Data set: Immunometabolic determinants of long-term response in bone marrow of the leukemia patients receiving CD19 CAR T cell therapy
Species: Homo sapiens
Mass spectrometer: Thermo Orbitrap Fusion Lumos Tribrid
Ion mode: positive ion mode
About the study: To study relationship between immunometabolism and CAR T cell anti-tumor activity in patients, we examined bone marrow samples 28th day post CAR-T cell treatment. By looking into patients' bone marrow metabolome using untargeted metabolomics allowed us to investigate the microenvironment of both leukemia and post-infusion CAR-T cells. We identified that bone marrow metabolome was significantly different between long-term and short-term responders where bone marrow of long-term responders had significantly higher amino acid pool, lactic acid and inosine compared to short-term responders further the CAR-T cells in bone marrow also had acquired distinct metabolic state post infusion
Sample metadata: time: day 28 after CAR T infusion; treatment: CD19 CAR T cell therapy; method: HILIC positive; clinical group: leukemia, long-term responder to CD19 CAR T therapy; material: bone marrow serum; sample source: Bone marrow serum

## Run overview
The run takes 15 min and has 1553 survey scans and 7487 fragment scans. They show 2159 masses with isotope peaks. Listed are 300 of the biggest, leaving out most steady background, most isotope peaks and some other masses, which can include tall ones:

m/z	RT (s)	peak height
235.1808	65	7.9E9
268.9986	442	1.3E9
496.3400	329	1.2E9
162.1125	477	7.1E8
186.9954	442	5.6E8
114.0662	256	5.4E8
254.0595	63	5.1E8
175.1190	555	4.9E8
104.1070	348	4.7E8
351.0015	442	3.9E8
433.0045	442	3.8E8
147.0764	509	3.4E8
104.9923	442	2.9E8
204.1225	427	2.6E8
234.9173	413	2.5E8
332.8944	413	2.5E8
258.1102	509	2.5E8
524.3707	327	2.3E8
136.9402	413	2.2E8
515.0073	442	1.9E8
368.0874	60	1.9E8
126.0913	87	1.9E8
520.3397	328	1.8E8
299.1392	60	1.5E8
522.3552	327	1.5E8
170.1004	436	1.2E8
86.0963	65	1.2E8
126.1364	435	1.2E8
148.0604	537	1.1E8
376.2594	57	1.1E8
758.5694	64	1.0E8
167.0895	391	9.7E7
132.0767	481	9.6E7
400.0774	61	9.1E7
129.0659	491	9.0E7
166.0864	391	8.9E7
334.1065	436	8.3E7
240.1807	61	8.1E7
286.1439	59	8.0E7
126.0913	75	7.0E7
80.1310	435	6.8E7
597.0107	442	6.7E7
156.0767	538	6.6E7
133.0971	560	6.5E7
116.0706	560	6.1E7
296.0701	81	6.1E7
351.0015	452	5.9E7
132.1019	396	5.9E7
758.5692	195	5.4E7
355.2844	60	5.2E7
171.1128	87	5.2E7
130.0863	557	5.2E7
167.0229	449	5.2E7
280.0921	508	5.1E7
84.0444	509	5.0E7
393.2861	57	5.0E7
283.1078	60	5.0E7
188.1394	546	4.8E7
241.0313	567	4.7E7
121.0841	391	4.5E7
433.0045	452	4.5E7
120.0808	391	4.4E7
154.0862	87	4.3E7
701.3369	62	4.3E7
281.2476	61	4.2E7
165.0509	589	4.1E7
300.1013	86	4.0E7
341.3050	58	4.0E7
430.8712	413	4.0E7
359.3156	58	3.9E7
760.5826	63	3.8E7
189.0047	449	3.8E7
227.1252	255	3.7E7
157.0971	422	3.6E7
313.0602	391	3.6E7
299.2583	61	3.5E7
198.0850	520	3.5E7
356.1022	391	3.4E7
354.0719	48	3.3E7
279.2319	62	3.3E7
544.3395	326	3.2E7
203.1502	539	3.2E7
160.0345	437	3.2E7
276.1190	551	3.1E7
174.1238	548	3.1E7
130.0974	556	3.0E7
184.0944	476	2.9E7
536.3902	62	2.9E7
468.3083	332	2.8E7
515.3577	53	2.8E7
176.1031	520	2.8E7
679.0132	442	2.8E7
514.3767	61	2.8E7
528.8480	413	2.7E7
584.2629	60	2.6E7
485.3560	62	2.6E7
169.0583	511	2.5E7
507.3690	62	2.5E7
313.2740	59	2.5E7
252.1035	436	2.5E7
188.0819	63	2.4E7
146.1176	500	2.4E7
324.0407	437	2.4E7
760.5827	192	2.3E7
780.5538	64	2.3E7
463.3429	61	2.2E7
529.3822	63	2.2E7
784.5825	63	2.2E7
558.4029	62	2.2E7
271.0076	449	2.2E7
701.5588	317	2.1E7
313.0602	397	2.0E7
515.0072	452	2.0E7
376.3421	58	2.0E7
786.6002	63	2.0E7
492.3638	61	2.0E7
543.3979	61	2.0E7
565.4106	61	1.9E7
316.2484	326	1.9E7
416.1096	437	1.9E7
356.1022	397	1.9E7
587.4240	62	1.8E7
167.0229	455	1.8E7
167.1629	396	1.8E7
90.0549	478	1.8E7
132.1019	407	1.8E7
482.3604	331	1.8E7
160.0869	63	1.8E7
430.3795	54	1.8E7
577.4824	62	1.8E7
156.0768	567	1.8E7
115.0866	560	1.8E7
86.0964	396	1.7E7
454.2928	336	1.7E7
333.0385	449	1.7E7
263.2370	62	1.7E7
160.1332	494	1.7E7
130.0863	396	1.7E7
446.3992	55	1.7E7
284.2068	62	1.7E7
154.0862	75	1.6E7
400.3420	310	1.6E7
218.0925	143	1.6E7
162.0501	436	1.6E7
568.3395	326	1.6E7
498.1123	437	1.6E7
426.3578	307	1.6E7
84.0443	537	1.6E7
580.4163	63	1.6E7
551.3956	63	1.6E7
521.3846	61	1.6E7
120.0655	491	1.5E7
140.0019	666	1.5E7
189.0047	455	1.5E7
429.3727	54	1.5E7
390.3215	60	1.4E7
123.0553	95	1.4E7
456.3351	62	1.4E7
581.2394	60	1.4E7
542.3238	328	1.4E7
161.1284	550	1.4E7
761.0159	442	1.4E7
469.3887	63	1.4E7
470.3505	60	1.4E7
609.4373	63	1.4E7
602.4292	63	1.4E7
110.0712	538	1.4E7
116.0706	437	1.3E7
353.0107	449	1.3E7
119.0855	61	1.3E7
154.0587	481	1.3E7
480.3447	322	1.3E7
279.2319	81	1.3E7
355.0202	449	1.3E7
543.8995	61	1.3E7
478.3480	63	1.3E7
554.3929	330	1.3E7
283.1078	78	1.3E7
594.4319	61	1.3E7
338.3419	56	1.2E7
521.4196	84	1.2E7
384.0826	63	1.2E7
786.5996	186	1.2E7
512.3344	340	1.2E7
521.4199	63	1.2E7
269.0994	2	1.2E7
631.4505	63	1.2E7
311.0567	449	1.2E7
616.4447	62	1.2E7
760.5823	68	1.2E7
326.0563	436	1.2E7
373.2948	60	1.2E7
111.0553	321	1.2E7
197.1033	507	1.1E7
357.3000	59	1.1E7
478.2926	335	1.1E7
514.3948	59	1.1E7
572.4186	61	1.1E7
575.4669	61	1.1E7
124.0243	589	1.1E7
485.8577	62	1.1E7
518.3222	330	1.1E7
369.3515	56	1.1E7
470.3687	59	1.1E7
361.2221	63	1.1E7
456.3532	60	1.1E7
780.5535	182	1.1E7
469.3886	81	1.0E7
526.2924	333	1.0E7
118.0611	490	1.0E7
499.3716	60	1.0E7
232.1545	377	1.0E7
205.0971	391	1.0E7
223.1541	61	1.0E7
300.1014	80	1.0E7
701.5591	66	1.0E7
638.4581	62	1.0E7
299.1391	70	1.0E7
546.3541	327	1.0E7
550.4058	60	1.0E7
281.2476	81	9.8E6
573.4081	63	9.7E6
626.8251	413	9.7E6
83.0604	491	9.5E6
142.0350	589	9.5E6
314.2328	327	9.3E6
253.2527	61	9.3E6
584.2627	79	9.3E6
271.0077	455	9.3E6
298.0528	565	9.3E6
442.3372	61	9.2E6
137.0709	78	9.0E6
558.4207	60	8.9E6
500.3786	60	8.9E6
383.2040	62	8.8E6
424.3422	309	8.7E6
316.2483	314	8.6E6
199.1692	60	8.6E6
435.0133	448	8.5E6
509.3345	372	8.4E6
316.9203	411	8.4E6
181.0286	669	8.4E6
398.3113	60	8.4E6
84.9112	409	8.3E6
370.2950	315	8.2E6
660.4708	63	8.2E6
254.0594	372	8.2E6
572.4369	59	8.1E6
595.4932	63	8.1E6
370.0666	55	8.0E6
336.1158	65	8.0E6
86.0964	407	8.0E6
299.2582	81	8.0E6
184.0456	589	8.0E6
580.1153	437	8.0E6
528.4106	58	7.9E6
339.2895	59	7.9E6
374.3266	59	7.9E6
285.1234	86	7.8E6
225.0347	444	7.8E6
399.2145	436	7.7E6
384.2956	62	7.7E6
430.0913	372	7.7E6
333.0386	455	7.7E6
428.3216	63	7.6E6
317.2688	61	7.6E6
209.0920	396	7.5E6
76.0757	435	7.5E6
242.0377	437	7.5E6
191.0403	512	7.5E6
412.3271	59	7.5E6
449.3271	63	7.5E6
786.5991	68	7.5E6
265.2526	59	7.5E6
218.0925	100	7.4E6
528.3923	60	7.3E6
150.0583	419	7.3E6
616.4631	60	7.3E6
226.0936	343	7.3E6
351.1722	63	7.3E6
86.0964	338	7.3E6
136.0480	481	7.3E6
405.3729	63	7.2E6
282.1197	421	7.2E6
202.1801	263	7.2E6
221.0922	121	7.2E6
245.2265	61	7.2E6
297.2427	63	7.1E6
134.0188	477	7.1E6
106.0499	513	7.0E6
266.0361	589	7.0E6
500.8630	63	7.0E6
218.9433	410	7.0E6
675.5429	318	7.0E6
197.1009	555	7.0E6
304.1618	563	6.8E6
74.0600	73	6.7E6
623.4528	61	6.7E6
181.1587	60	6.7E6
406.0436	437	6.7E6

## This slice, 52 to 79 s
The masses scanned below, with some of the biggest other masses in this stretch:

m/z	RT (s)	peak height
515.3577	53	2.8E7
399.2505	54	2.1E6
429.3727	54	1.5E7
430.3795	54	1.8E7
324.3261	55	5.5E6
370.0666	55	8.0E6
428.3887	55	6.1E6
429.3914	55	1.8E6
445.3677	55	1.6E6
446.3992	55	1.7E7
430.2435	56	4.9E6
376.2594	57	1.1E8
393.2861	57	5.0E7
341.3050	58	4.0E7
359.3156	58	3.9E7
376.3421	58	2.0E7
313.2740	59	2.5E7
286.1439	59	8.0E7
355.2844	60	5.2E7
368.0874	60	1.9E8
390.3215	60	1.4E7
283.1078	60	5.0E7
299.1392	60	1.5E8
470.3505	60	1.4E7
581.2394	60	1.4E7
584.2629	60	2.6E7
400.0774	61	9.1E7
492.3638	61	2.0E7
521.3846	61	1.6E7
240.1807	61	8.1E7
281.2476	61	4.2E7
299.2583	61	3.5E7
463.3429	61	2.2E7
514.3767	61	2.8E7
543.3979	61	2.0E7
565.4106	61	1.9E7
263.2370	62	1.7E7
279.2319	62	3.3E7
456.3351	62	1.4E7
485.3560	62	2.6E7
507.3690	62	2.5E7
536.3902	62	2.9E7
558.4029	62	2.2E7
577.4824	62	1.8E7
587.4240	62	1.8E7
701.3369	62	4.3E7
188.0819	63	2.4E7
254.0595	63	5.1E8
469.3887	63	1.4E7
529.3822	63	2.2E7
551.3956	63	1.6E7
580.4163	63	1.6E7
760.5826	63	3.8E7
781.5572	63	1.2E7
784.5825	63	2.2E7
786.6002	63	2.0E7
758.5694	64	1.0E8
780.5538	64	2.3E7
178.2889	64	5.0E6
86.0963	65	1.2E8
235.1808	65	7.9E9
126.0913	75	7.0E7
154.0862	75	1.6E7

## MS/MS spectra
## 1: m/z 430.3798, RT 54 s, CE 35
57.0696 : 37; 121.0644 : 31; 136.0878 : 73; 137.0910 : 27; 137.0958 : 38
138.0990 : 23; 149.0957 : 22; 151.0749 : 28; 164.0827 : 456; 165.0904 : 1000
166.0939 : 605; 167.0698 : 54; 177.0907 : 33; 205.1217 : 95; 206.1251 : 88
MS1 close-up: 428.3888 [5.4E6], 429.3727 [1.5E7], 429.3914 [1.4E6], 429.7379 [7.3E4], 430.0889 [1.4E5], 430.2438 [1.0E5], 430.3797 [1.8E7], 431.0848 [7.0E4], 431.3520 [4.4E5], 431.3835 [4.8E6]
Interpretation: Fragments with one fitting formula: 167.0698 C9H11O3+, 165.0904 C10H13O2+. No confident formula. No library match.

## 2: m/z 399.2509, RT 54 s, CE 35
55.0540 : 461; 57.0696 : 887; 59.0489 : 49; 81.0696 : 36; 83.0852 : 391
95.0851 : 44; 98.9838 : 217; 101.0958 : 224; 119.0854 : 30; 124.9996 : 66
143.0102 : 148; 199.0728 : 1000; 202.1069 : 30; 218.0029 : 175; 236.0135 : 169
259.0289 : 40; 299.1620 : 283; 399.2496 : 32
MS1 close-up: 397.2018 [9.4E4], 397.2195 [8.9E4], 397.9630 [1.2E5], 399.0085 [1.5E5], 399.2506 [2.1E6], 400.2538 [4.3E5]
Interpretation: [M+H]+ of C18H39O7P; best candidate, uncertain: Tri(butoxyethyl)phosphate, CCCCOCCOP(=O)(OCCOCCCC)OCCOCCCC. Confidence 0.53. Class: Organic phosphoric acids and derivatives.
Possible structures for C18H39O7P [M+H]+ (probability): Tri(butoxyethyl)phosphate, CCCCOCCOP(=O)(OCCOCCCC)OCCOCCCC 53% | none of these 47%
Annotated peaks: 399.2496: C18H40O7P+ precursor | 199.0728: C6H16O5P+ | 143.0102: C2H8O5P+ | 124.9996: C2H6O4P+ | 101.0958: C6H13O+ | 98.9838: H4O4P+ | 95.0851: C7H11+ | 83.0852: C6H11+ | 59.0489: C3H7O+ | 57.0696: C4H9+ | 55.0540: C4H7+

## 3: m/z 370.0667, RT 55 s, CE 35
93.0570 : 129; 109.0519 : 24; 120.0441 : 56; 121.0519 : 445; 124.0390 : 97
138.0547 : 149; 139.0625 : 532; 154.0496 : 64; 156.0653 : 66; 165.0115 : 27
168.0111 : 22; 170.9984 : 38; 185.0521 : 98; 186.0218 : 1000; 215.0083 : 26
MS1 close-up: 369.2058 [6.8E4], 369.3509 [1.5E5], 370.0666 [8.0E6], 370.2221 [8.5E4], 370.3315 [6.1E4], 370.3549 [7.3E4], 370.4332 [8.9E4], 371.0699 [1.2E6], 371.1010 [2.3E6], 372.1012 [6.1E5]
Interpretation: [M+H]+ of C15H13F2N3O4S; best candidate, uncertain: COc1c(CS(=O)c2nc3ccc(OC(F)F)cc3[nH]2)[nH]ccc1=O. Confidence 0.52. Class: Benzimidazoles.
Possible structures for C15H13F2N3O4S [M+H]+ (probability): COc1c(CS(=O)c2nc3ccc(OC(F)F)cc3[nH]2)[nH]ccc1=O 52% | COc1ccnc(CS(=O)c2nc3ccc(OC(F)F)cc3[nH]2)c1O (in silico) 4% | none of these 44%
Annotated peaks: 185.0521: C8H7F2N2O+ | 124.0390: C6H6NO2+ | 120.0441: C7H6NO+ | 93.0570: C6H7N+•

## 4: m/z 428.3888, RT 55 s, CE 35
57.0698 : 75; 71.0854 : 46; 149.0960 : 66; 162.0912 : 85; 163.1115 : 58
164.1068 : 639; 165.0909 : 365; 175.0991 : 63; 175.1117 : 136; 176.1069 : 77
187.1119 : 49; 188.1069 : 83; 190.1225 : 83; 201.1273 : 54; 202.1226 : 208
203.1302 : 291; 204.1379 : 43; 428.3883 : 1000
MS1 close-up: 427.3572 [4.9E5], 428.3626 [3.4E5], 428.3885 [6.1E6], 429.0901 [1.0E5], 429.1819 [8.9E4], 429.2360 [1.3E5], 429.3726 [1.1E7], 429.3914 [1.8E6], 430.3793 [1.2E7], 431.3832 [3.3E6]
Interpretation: Tentative composition C29H50NO+. Confidence 0.56.
Possible structures (probability): Cc1c(C)c2c(c(C)c1O)CC(N)C(C)(CCCC(C)CCCC(C)CCCC(C)C)O2 as [M+H-H2O]+ 15% | Cc1c(C)c2c(c(C)c1ON)CCC(C)(CCCC(C)CCCC(C)CCCC(C)C)O2 as [M+H-H2O]+ 9% | Cc1c(C)c2c(c(C)c1NO)CCC(C)(CCCC(C)CCCC(C)CCCC(C)C)O2 as [M+H-H2O]+ 6% | Cc1c(C)c2c(c(CN)c1O)CCC(C)(CCCC(C)CCCC(C)CCCC(C)C)O2 as [M+H-H2O]+ 6% | CC1=C(C)C2=NC(C)(CCCC(C)CCCC(C)CCCC(C)C)CCC2=C(C)C1=O as [M+H]+ 4% | none of these 60%
Annotated peaks: 428.3883: C29H50NO+ precursor | 204.1379: C13H18NO+ | 203.1302: C13H17NO+• | 202.1226: C13H16NO+ | 201.1273: C14H17O+ | 190.1225: C12H16NO+ | 188.1069: C12H14NO+ | 187.1119: C13H15O+ | 176.1069: C11H14NO+ | 175.1117: C12H15O+ | 164.1068: C10H14NO+ | 163.1115: C11H15O+ | 162.0912: C10H12NO+ | 149.0960: C10H13O+ | 71.0854: C5H11+ | 57.0698: C4H9+

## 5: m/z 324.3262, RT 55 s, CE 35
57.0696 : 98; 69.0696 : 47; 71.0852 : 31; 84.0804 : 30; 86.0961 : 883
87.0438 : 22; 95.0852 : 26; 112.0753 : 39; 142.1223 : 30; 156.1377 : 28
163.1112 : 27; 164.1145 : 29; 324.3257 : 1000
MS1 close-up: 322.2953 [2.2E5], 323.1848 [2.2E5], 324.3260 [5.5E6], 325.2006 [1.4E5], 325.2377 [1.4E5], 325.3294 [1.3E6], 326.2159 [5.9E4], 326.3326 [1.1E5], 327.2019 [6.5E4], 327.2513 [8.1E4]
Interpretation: Tentatively 1-piperidin-1-ylhexadecan-1-one, CCCCCCCCCCCCCCCC(=O)N1CCCCC1 or a related isomer (C21H41NO, [M+H]+). Confidence 0.56.
Annotated peaks: 324.3257: C21H42NO+ precursor | 112.0753: C6H10NO+ | 86.0961: C5H12N+ | 69.0696: C5H9+ | 57.0696: C4H9+

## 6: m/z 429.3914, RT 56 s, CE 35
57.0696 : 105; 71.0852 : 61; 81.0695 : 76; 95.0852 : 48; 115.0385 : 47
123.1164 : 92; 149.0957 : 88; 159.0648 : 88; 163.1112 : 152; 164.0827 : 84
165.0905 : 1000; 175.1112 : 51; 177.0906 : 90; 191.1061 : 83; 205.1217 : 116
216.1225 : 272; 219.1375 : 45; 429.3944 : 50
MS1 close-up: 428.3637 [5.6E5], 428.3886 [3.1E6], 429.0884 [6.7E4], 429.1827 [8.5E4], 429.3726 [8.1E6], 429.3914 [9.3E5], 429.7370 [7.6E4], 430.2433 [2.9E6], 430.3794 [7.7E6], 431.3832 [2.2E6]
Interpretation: Fragments with one fitting formula: 165.0905 C10H13O2+, 163.1112 C11H15O+, 159.0648 C7H11O4+, 149.0957 C10H13O+, 123.1164 C9H15+, 81.0695 C6H9+, 71.0852 C5H11+, 57.0696 C4H9+. No confident formula. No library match. The spectrum may be mixed.

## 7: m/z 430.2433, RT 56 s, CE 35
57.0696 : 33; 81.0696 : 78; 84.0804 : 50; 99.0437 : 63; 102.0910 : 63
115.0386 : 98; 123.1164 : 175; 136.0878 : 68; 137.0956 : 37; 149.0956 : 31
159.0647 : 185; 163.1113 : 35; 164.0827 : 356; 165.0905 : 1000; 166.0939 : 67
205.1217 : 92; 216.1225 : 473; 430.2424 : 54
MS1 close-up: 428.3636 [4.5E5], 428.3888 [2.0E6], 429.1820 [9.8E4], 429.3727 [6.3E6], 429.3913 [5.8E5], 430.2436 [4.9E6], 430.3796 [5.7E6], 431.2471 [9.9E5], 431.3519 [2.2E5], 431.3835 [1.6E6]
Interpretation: [M+H]+ of C21H35NO8; best candidate, uncertain: COC(=O)CCC(=O)OCCN1C(C)(C)CC(OC(=O)CCC(=O)OC)CC1(C)C. The call may need more than this one scan. Confidence 0.51. The spectrum may be mixed.
Possible structures for C21H35NO8 [M+H]+ (probability): COC(=O)CCC(=O)OCCN1C(C)(C)CC(OC(=O)CCC(=O)OC)CC1(C)C 51% | none of these 49%
Annotated peaks: 430.2424: C21H36NO8+ precursor | 216.1225: C10H18NO4+ | 205.1217: C13H17O2+ | 165.0905: C10H13O2+ | 164.0827: C10H12O2+• | 159.0647: C7H11O4+ | 123.1164: C9H15+ | 115.0386: C5H7O3+ | 102.0910: C5H12NO+ | 99.0437: C5H7O2+ | 84.0804: C5H10N+ | 81.0696: C6H9+

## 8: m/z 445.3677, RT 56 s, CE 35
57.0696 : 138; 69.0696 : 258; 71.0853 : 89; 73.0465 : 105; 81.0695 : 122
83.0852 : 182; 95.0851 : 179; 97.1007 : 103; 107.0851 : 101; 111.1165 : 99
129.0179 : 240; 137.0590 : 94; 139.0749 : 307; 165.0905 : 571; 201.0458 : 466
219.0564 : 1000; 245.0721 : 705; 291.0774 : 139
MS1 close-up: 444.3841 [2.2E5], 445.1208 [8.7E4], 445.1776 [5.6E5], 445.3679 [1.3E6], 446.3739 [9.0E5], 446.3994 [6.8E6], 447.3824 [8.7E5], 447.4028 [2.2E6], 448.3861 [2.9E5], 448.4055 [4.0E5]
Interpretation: Fragments with one fitting formula: 165.0905 C10H13O2+, 139.0749 C8H11O2+, 129.0179 C5H5O4+, 111.1165 C8H15+, 107.0851 C8H11+, 97.1007 C7H13+, 95.0851 C7H11+, 83.0852 C6H11+, 81.0695 C6H9+, 71.0853 C5H11+, 69.0696 C5H9+, 57.0696 C4H9+. No confident formula. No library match.

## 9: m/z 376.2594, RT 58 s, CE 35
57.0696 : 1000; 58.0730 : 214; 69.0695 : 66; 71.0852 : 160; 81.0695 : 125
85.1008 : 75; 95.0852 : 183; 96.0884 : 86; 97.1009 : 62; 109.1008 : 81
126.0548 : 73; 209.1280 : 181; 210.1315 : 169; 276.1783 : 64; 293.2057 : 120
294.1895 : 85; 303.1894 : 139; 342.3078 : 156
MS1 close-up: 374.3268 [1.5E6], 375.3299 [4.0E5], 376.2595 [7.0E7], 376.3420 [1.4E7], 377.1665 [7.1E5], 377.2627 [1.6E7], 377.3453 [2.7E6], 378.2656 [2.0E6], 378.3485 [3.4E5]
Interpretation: Tentative composition C21H34N3O3+. Another ion of the same compound would help confirm this. Confidence 0.71.
Annotated peaks: 209.1280: C11H17N2O2+ | 126.0548: C6H8NO2+ | 109.1008: C8H13+ | 97.1009: C7H13+ | 95.0852: C7H11+ | 85.1008: C6H13+ | 81.0695: C6H9+ | 71.0852: C5H11+ | 69.0695: C5H9+ | 57.0696: C4H9+

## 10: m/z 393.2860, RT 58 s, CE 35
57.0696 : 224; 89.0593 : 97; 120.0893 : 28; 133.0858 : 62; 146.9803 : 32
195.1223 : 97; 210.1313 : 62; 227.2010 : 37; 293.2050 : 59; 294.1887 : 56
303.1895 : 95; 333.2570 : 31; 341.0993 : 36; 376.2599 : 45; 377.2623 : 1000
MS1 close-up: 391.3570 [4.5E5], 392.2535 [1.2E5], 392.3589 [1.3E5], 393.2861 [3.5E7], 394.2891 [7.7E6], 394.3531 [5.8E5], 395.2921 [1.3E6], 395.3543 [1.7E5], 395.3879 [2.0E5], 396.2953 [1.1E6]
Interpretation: Tentative composition C21H37N4O3+. Much of the strong signal is not assigned to this ion.

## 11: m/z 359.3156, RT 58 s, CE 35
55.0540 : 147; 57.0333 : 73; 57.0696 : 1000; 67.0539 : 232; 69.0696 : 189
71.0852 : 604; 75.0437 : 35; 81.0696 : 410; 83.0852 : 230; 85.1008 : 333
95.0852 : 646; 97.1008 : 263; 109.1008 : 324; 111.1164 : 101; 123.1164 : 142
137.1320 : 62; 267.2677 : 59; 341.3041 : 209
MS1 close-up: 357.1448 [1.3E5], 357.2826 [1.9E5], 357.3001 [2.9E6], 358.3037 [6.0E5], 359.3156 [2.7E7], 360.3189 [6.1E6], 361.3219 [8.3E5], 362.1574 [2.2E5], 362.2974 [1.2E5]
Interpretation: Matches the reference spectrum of MG 18:0: C21H42O4, ion [M+H]+. Branching and the place of the chain on the backbone are not determined.
Annotated peaks: 341.3041: C21H41O3+ loss of H2O | 137.1320: C10H17+ | 123.1164: C9H15+ | 111.1164: C8H15+ | 109.1008: C8H13+ | 97.1008: C7H13+ | 95.0852: C7H11+ | 85.1008: C6H13+ | 83.0852: C6H11+ | 81.0696: C6H9+ | 75.0437: C3H7O2+ | 71.0852: C5H11+ | 69.0696: C5H9+ | 67.0539: C5H7+ | 57.0696: C4H9+ | 57.0333: C3H5O+ | 55.0540: C4H7+

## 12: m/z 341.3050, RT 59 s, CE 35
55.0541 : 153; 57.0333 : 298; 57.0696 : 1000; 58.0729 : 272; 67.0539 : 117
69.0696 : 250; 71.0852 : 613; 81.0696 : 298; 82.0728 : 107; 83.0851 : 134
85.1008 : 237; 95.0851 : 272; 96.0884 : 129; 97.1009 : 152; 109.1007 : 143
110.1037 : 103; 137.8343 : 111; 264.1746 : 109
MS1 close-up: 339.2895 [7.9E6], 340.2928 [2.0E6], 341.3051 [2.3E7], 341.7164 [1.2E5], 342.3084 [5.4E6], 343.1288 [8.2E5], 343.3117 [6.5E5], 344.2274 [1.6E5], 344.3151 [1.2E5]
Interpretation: Comes out with scan 11, and together they fit one molecule, C21H42O4, as [M+H]+ there and [M+H-H2O]+ here. Probably MG 18:0, C21H42O4, as [M+H-H2O]+. Confidence 0.89.
Annotated peaks: 109.1007: C8H13+ | 97.1009: C7H13+ | 95.0851: C7H11+ | 85.1008: C6H13+ | 83.0851: C6H11+ | 81.0696: C6H9+ | 71.0852: C5H11+ | 69.0696: C5H9+ | 67.0539: C5H7+ | 57.0696: C4H9+ | 57.0333: C3H5O+ | 55.0541: C4H7+

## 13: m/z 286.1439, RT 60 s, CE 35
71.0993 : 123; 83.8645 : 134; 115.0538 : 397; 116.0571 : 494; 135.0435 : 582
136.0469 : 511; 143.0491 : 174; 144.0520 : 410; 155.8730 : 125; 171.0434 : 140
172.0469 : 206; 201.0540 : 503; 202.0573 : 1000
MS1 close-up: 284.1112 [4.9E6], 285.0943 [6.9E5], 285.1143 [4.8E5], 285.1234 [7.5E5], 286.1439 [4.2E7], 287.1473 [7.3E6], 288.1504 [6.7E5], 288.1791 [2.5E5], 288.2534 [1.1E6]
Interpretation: Ion formula C17H20NO3+; adduct and structure open. Much of the strong signal is not assigned to this ion.

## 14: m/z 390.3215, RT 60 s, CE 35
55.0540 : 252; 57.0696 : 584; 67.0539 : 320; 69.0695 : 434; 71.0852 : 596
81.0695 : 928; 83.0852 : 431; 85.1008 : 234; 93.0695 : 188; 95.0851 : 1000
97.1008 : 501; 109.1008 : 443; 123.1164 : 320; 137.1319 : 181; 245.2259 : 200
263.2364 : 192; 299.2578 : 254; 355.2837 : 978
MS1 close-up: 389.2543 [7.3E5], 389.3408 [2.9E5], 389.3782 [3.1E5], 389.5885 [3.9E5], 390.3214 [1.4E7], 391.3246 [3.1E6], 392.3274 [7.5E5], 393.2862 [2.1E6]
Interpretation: Tentatively the lipid MG 18:1;O (C21H40O5, [M+NH4]+). Confidence 0.68.
Annotated peaks: 355.2837: C21H39O4+ loss of H2O + NH3 | 299.2578: C18H35O3+ loss of C3H9NO2 | 263.2364: C18H31O+ | 245.2259: C18H29+ | 137.1319: C10H17+ | 123.1164: C9H15+ | 109.1008: C8H13+ | 97.1008: C7H13+ | 95.0851: C7H11+ | 93.0695: C7H9+ | 85.1008: C6H13+ | 83.0852: C6H11+ | 81.0695: C6H9+ | 71.0852: C5H11+ | 69.0695: C5H9+ | 67.0539: C5H7+ | 57.0696: C4H9+ | 55.0540: C4H7+

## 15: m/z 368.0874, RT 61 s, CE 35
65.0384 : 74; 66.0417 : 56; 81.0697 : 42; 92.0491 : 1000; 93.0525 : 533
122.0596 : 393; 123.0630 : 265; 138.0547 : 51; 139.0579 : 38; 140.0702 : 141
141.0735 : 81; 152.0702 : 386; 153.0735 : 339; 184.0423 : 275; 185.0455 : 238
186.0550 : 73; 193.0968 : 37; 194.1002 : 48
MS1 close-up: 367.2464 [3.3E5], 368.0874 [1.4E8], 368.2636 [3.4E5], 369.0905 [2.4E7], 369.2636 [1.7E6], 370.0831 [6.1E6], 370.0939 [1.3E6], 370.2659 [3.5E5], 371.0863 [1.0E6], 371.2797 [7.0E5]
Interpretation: Likely Pantoprazole sulfide, COc1ccnc(CSc2nc3ccc(OC(F)F)cc3[nH]2)c1OC or a close isomer (C16H15F2N3O3S, [M+H]+). Confidence 0.89.
Possible structures for C16H15F2N3O3S [M+H]+ (probability): Pantoprazole sulfide, COc1ccnc(CSc2nc3ccc(OC(F)F)cc3[nH]2)c1OC 38% | none of these 62%
Annotated peaks: 185.0455: C11H7NO2+• | 152.0702: C8H10NO2+ | 141.0735: C8H13S+ | 140.0702: C7H10NO2+ | 122.0596: C7H8NO+ | 92.0491: C6H6N+ | 81.0697: C6H9+ | 65.0384: C5H5+

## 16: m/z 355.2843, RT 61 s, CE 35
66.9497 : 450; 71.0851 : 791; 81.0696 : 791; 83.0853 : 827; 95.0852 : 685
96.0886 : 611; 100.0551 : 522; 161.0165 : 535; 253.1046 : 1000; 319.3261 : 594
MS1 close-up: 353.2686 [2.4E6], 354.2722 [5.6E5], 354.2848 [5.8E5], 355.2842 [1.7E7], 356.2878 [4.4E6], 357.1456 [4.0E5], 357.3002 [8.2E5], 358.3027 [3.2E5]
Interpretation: Elutes with scan 14, and the two masses fit one molecule, C21H40O5, as [M+NH4]+ there and [M+H-H2O]+ here. That would make the ion C21H39O4+.

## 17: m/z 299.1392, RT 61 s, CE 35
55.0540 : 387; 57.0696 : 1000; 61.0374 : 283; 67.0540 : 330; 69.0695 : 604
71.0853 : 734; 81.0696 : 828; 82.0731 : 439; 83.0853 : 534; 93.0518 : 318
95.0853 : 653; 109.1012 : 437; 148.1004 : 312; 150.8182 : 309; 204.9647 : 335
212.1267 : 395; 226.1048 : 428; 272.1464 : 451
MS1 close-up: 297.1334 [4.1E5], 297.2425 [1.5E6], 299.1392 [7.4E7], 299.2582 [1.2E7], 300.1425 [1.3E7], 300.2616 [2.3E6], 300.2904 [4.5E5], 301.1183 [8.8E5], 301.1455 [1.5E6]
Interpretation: C17H19N2O3+; most likely C17H18N2O3 as [M+H]+. No structure assigned. This scan alone may not settle the call. Confidence 0.75.
Annotated peaks: 109.1012: C8H13+ | 95.0853: C7H11+ | 83.0853: C6H11+ | 81.0696: C6H9+ | 71.0853: C5H11+ | 69.0695: C5H9+ | 67.0540: C5H7+ | 57.0696: C4H9+ | 55.0540: C4H7+

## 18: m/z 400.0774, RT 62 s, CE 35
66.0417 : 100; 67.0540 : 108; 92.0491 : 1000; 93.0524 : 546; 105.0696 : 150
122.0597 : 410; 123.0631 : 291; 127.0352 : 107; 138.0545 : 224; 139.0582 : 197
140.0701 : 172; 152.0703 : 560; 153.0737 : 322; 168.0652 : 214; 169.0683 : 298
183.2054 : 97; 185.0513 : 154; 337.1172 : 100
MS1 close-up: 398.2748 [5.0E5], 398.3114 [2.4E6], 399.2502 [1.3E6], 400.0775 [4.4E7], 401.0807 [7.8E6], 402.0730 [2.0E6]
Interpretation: Tentatively COc1ccnc(CS(=O)(=O)c2nc3ccc(OC(F)F)cc3[nH]2)c1OC or a related isomer (C16H15F2N3O5S, [M+H]+). Confidence 0.52.
Possible structures for C16H15F2N3O5S [M+H]+ (probability): COc1ccnc(CS(=O)(=O)c2nc3ccc(OC(F)F)cc3[nH]2)c1OC 40% | COc1ccnc(CS(=O)(=O)c2nc3ccccc3n2OC(F)F)c1OC 4% | none of these 56%
Annotated peaks: 140.0701: C7H10NO2+ | 138.0545: C7H8NO2+ | 122.0597: C7H8NO+ | 105.0696: C8H9+ | 92.0491: C6H6N+ | 67.0540: C5H7+

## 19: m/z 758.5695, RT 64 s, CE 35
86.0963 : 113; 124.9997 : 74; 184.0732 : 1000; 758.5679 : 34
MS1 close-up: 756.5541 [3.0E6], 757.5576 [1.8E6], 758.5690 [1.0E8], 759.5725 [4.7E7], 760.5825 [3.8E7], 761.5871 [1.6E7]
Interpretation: [M+H]+ of PC 34:2, C42H80NO8P. Confidence 0.98.
Annotated peaks: 758.5679: C42H81NO8P+ precursor | 184.0732: C5H15NO4P+ | 124.9997: C2H6O4P+ | 86.0963: C5H12N+

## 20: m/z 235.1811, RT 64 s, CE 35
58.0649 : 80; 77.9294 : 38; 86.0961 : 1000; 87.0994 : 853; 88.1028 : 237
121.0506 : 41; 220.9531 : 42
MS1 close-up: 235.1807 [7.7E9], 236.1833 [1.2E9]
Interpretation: C14H23N2O+; most likely C14H22N2O as [M+H]+. No structure assigned. Much of the strong signal is not assigned to this ion.

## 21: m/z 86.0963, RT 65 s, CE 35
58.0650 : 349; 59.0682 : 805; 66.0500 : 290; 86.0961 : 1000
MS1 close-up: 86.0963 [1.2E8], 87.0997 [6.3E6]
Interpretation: Appears at about the same time as scan 19, which has this ion among its fragments, so it may be a piece formed before the scan. Going by this scan only: Ion formula C5H12N+; adduct and structure open. Possibly formed in the source.

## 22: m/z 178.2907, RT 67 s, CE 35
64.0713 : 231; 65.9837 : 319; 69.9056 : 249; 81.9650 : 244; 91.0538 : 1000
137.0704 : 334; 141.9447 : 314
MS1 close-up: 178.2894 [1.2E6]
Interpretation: No confident formula. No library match.

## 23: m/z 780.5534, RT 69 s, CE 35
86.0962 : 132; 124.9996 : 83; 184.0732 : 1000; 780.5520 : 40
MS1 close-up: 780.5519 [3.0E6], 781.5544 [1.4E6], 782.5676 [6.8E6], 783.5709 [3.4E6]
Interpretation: Appears at about the same time as scan 19, and the two masses fit one molecule, C42H80NO8P, as [M+H]+ there and [M+Na]+ here. That would make the ion C42H80NNaO8P+.
Annotated peaks: 780.5520: C42H80NNaO8P+ precursor | 86.0962: C5H12N+

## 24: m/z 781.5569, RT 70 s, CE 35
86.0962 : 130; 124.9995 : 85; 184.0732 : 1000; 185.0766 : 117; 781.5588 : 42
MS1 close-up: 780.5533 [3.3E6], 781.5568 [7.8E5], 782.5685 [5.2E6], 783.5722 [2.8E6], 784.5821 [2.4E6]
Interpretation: [M+H]+ of PC 36:5, C44H78NO8P. What was isolated is the M+1 isotope of that ion. Confidence 0.93.

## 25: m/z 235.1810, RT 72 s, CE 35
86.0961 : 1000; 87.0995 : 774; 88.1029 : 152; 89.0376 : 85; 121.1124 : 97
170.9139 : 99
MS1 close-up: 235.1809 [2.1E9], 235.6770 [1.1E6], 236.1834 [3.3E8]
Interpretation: C14H23N2O+; most likely C14H22N2O as [M+H]+. No structure assigned. Confidence 0.76.
Annotated peaks: 89.0376: C7H5+ | 86.0961: C5H12N+

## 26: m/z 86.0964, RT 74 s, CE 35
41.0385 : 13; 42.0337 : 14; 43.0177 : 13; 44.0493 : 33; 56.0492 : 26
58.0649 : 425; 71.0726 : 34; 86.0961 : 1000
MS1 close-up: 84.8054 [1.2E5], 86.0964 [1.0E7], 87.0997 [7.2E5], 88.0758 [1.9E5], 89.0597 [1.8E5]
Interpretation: Elutes with scan 19, which has this ion among its fragments, so it may be a piece broken off in the ion source. Going by this scan only: Ion formula C5H12N+; adduct and structure open. Possibly formed in the source. Confidence 0.99.
Annotated peaks: 86.0961: C5H12N+ precursor | 58.0649: C3H8N+ loss of C2H4 | 56.0492: C3H6N+ loss of C2H6 | 44.0493: C2H6N+ loss of C3H6

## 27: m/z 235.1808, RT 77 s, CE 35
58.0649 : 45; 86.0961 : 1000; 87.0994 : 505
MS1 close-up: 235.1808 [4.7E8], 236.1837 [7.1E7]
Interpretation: C14H23N2O+; most likely C14H22N2O as [M+H]+. No structure assigned. Confidence 0.99. Class: Benzene and substituted derivatives.
Annotated peaks: 86.0961: C5H12N+ | 58.0649: C3H8N+

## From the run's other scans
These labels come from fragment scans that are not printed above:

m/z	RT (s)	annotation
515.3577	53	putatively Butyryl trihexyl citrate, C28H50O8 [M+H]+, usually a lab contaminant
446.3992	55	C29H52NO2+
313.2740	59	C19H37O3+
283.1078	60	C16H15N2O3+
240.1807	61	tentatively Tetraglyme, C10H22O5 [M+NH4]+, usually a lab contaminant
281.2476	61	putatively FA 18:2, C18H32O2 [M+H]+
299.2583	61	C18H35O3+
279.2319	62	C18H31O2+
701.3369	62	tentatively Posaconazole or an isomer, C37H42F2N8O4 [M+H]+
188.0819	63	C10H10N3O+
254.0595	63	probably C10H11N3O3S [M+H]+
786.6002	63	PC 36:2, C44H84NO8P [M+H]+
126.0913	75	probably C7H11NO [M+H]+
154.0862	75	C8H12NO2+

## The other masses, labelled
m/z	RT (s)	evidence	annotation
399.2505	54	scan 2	tentatively Tri(butoxyethyl)phosphate, C18H39O7P [M+H]+, usually a lab contaminant
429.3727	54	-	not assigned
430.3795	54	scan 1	not assigned
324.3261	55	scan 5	tentatively 1-piperidin-1-ylhexadecan-1-one or an isomer, C21H41NO [M+H]+
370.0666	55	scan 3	tentatively COc1c(CS(=O)c2nc3ccc(OC(F)F)cc3[nH]2)[nH]ccc1=O, C15H13F2N3O4S [M+H]+
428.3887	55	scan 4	tentatively C29H50NO+
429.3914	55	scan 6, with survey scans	probably an isotope peak of 428.3887
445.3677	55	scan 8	not assigned
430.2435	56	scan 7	tentatively COC(=O)CCC(=O)OCCN1C(C)(C)CC(OC(=O)CCC(=O)OC)CC1(C)C, C21H35NO8 [M+H]+ (the spectrum may be mixed), usually a lab contaminant
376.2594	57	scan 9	tentatively C21H34N3O3+
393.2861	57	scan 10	tentatively C21H37N4O3+ (the spectrum may be mixed)
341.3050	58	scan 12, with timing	probably [M+H-H2O]+ of the molecule that gives 359.3156 (putatively MG 18:0)
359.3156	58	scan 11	putatively MG 18:0, C21H42O4 [M+H]+
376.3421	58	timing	probably [M+NH4]+ of the molecule that gives 359.3156 (putatively MG 18:0)
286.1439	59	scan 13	probably C17H20NO3+ (the spectrum may be mixed)
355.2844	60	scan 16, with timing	probably [M+H-H2O]+ of the molecule that gives 390.3215 (tentatively MG 18:1;O)
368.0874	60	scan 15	likely Pantoprazole sulfide or an isomer, C16H15F2N3O3S [M+H]+
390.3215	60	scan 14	tentatively MG 18:1;O, C21H40O5 [M+NH4]+
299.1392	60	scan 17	probably C17H18N2O3 [M+H]+
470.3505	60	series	likely a PEG-type polymer or detergent, in a series with steps of C2H4O
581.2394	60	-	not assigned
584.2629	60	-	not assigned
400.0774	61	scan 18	tentatively COc1ccnc(CS(=O)(=O)c2nc3ccc(OC(F)F)cc3[nH]2)c1OC or an isomer, C16H15F2N3O5S [M+H]+
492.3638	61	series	likely a PEG-type polymer or detergent, in a series with steps of C2H4O
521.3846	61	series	likely a PEG-type polymer or detergent, in a series with steps of C2H4O
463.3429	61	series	likely a PEG-type polymer or detergent, in a series with steps of C2H4O
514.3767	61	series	likely a PEG-type polymer or detergent, in a series with steps of C2H4O
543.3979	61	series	likely a PEG-type polymer or detergent, in a series with steps of C2H4O
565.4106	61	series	likely a PEG-type polymer or detergent, in a series with steps of C2H4O
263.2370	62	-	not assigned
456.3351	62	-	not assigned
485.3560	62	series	likely a PEG-type polymer or detergent, in a series with steps of C2H4O
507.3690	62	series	likely a PEG-type polymer or detergent, in a series with steps of C2H4O
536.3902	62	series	likely a PEG-type polymer or detergent, in a series with steps of C2H4O
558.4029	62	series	likely a PEG-type polymer or detergent, in a series with steps of C2H4O
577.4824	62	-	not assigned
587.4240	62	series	likely a PEG-type polymer or detergent, in a series with steps of C2H4O
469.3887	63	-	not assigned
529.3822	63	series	likely a PEG-type polymer or detergent, in a series with steps of C2H4O
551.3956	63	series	likely a PEG-type polymer or detergent, in a series with steps of C2H4O
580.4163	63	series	likely a PEG-type polymer or detergent, in a series with steps of C2H4O
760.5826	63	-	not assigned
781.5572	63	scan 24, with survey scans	probably an isotope peak of 780.5538
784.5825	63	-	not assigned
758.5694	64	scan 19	PC 34:2, C42H80NO8P [M+H]+
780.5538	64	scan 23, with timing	probably [M+Na]+ of the molecule that gives 758.5694 (PC 34:2)
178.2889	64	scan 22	not assigned
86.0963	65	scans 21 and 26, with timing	C5H12N+, probably an in-source fragment of the molecule that gives 758.5694 (PC 34:2)
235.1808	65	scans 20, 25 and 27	probably C14H22N2O [M+H]+ (the spectrum may be mixed)

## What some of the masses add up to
- At 58 s, 3 masses probably come from one molecule, putatively MG 18:0 (C21H42O4): 359.3156 [M+H]+, 376.3421 [M+NH4]+ and 341.3050 [M+H-H2O]+.
- At 60 s, 2 masses probably come from one molecule, tentatively MG 18:1;O (C21H40O5): 390.3215 [M+NH4]+ and 355.2844 [M+H-H2O]+.
- At 64 s, 3 masses probably come from one molecule, PC 34:2 (C42H80NO8P): 758.5694 [M+H]+, 780.5538 [M+Na]+ and 86.0963 fragment.